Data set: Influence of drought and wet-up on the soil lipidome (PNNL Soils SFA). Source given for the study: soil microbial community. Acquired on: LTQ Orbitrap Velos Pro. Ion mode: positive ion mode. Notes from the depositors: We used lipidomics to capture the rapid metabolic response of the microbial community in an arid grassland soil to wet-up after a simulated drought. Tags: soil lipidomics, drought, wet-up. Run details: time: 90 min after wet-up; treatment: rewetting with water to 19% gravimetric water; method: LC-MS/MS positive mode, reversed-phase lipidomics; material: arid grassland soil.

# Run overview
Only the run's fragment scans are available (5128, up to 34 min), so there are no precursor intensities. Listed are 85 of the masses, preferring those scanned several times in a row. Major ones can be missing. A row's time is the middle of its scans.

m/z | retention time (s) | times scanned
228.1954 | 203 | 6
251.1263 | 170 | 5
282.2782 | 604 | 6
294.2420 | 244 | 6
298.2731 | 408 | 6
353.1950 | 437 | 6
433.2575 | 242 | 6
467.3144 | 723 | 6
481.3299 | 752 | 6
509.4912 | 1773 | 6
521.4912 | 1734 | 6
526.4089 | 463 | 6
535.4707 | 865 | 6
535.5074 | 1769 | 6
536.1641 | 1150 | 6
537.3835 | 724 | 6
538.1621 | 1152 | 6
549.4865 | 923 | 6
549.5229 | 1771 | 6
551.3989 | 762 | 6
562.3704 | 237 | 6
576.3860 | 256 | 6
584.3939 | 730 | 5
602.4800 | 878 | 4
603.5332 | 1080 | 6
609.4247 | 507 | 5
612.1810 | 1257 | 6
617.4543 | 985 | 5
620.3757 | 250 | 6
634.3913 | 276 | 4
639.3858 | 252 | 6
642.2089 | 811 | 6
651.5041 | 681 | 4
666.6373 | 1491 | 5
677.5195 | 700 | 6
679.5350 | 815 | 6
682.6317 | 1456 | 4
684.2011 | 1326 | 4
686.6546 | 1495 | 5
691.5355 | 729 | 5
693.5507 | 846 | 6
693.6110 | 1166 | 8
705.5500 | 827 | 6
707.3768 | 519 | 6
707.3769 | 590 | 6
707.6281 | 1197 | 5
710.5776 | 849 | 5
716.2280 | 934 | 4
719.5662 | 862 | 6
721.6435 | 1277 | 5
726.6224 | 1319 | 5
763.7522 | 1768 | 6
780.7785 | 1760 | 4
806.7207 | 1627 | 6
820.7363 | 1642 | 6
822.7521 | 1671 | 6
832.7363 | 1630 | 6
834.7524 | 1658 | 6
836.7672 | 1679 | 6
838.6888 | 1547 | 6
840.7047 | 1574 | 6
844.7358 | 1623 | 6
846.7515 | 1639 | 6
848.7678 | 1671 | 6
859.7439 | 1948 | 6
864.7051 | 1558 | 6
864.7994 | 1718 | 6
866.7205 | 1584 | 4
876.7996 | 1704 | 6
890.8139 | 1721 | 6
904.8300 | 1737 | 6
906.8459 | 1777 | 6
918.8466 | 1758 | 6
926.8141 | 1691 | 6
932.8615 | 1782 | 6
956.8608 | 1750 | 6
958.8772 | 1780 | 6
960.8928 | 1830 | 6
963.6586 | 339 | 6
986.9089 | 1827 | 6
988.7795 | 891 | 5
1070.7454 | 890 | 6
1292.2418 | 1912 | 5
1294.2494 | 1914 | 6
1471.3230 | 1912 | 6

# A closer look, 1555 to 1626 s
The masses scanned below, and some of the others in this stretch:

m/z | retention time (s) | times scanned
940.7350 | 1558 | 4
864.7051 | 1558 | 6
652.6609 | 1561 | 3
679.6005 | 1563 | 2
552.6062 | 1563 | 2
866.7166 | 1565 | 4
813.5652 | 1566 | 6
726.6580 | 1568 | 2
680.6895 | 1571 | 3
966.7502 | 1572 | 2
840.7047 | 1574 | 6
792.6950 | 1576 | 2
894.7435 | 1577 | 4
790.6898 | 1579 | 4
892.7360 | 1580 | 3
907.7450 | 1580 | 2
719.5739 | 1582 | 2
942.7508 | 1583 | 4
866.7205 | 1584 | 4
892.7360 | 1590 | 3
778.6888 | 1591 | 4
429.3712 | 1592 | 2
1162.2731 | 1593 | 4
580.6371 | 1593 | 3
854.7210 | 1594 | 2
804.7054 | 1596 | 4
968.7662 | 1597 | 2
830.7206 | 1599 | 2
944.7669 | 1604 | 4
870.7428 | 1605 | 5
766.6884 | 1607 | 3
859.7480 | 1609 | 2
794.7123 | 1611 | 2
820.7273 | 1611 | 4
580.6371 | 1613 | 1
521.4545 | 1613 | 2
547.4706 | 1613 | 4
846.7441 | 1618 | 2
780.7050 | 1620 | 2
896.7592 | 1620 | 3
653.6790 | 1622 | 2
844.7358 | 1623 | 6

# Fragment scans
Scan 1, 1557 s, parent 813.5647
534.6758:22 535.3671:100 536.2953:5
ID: Likely formula C53H72N4O3 ([M+H]+, ion C53H73N4O3+). A better scan would help confirm this.
Possible structures for C53H72N4O3 [M+H]+ (probability):
  C=CC1=C(C)C2=NC1=CC1=NC(=CC3=C(C)C4=C(O)CC(=C5NC(=C2)C(C)C5CCC(=O)OCC=C(C)CCCC(C)CCCC(C)CCCC(C)C)C4=N3)C(CC)=C1C, p=33%
  other, p=67%
Annotated peaks:
  535.3671 C37H47N2O+

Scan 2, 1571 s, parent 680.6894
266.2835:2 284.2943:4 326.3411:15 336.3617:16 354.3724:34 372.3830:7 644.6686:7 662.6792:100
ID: Probably Cer 44:0;O2, C44H89NO3, as [M+H]+.
Annotated peaks:
  662.6792 C44H88NO2+ loss of H2O
  644.6686 C44H86NO+ loss of 2 H2O
  372.3830 C23H50NO2+
  354.3724 C23H48NO+
  336.3617 C23H46N+
  326.3411 C21H44NO+

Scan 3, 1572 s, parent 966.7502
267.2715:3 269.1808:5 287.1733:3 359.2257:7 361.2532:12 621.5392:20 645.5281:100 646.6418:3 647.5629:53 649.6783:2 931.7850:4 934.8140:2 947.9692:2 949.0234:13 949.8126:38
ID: Best ion formula, uncertain: C63H100NO6+. A better scan would help confirm this.
Annotated peaks:
  647.5629 C44H73NO2+•
  621.5392 C46H69+
  361.2532 C26H33O+

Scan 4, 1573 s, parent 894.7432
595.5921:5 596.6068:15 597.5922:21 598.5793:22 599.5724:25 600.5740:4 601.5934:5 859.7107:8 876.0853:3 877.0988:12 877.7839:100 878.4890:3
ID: Best ion formula, uncertain: C57H98NO6+. What was isolated is the M+2 isotope of that ion.

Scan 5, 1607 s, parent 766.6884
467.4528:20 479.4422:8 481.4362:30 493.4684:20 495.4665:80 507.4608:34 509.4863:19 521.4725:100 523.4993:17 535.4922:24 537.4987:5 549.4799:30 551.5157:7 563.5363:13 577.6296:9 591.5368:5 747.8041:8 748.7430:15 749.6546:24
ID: Best ion formula, uncertain: C47H92NO6+.

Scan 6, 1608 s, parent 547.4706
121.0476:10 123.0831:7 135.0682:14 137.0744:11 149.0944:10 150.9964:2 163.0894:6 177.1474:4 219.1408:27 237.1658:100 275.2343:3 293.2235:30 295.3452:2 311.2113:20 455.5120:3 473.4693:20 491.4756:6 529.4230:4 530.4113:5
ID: Composition C35H63O4+; not identified further. A better scan would help confirm this.

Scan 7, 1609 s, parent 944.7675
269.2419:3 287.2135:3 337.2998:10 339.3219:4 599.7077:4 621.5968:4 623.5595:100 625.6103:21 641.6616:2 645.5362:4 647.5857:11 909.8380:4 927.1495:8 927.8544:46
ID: Best ion formula, uncertain: C61H102NO6+.
Annotated peaks:
  647.5857 C41H77NO4+•
  625.6103 C40H81O4+
  623.5595 C39H75O5+

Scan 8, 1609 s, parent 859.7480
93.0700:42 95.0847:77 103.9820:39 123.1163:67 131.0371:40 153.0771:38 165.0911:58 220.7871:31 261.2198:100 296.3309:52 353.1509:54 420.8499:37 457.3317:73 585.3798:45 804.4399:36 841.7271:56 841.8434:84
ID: Best ion formula, uncertain: C53H99N2O6+. This ion alone may not settle the call.
Annotated peaks:
  457.3317 C29H45O4+
  296.3309 C20H42N+
  261.2198 C18H29O+
  165.0911 C10H13O2+
  153.0771 C8H11NO2+•
  131.0371 C8H5NO+•
  123.1163 C9H15+
  95.0847 C7H11+
  93.0700 C7H9+

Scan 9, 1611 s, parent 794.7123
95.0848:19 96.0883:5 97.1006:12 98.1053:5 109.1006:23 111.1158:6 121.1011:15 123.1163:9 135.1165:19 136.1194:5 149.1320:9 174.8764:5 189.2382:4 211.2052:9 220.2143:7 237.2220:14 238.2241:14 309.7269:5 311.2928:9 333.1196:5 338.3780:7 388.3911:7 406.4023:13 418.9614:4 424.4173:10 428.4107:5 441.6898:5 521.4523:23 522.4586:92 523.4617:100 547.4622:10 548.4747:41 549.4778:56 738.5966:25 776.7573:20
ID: Composition C49H94NO6+; not identified further. What was isolated is the M+2 isotope of that ion.

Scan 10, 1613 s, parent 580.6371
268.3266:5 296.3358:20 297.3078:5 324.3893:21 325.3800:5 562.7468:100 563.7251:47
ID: Reads as inorganic or metal-containing ion.

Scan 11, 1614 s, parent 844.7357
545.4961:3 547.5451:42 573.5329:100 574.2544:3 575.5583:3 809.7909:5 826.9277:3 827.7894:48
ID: Best ion formula, uncertain: C53H98NO6+. A better scan would help confirm this.
Annotated peaks:
  547.5451 C37H71O2+

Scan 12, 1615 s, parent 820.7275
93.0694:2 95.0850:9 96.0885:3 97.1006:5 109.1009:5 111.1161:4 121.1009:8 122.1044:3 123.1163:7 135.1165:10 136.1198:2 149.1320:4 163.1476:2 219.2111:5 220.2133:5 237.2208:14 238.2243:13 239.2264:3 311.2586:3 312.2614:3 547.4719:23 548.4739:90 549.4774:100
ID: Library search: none. Formula: undetermined. By mass alone: 135.1165 C10H15+, 123.1163 C9H15+, 121.1009 C9H13+, 95.0850 C7H11+.

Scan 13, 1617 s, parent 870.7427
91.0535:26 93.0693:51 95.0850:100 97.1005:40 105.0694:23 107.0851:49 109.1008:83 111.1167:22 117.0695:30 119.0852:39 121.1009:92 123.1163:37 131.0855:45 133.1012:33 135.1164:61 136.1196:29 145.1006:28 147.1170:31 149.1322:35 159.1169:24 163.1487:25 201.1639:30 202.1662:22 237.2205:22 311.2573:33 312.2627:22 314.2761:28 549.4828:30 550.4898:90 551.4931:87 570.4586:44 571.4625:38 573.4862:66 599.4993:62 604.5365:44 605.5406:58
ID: Best ion formula, uncertain: C55H98NO6+. What was isolated is the M+2 isotope of that ion.

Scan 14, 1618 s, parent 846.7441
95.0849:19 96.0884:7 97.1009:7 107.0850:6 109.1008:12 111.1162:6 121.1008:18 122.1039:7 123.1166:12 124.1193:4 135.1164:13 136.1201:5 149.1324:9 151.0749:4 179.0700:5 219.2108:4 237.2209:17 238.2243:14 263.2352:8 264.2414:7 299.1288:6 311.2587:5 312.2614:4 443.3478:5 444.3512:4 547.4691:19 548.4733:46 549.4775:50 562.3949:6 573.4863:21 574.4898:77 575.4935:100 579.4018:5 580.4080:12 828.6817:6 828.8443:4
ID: Composition C53H98NO6+; not identified further. What was isolated is the M+2 isotope of that ion.

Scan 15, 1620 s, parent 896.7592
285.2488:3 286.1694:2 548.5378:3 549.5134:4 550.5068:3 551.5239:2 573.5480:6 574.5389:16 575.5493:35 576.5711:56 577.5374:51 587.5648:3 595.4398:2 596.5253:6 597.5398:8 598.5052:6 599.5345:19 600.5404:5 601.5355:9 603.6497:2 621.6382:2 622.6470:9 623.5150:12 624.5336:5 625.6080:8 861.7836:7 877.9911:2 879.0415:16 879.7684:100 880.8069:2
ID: Best ion formula, uncertain: C57H100NO6+. What was isolated is the M+2 isotope of that ion.

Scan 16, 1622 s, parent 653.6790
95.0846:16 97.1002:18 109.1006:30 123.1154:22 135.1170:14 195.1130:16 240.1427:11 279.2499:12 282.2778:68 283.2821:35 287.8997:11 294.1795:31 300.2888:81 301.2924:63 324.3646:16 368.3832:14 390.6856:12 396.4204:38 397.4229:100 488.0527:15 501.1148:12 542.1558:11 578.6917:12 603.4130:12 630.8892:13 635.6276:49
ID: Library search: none. Formula: undetermined. By mass alone: 135.1170 C10H15+, 109.1006 C8H13+, 97.1002 C7H13+, 95.0846 C7H11+.

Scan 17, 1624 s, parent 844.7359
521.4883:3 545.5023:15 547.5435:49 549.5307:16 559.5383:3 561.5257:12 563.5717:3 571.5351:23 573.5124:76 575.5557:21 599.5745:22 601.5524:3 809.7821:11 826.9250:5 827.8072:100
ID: Best ion formula, uncertain: C53H98NO6+.

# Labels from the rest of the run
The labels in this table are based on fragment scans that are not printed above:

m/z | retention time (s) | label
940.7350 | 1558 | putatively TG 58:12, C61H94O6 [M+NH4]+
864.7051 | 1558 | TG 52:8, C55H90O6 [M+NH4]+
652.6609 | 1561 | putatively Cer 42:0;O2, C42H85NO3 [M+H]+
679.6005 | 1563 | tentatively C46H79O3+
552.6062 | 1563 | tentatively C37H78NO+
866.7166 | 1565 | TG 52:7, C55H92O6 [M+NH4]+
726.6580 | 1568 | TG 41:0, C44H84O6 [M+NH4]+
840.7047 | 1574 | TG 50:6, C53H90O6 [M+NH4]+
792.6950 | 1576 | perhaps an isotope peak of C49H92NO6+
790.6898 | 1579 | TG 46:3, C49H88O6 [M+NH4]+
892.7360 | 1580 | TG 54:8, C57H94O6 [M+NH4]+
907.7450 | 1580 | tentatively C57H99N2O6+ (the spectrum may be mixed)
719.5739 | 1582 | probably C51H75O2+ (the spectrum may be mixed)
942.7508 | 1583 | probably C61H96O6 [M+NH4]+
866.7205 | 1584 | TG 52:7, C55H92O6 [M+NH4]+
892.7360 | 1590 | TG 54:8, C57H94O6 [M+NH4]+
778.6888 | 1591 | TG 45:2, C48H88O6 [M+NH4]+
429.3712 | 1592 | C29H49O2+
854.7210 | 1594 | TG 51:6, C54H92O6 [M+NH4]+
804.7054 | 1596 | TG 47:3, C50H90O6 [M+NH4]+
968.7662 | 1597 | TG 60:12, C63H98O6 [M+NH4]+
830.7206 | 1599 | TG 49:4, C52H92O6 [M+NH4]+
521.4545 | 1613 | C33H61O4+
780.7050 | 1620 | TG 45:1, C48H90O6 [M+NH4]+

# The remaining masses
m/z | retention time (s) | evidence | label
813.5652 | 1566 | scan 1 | probably C53H72N4O3 [M+H]+
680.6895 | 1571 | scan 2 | likely Cer 44:0;O2, C44H89NO3 [M+H]+
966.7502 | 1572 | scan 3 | tentatively C63H100NO6+
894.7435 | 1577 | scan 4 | perhaps an isotope peak of C57H98NO6+
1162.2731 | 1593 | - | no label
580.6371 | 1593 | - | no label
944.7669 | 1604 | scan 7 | tentatively C61H102NO6+
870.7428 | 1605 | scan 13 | perhaps an isotope peak of C55H98NO6+
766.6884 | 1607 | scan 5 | tentatively C47H92NO6+
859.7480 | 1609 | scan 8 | tentatively C53H99N2O6+
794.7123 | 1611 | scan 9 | perhaps an isotope peak of C49H94NO6+
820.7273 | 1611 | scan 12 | no label
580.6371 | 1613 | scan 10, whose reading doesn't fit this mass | no label
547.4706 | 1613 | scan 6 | probably C35H63O4+
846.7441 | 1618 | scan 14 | perhaps an isotope peak of C53H98NO6+
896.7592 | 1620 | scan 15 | perhaps an isotope peak of C57H100NO6+
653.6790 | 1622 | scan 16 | no label
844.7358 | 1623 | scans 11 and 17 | tentatively C53H98NO6+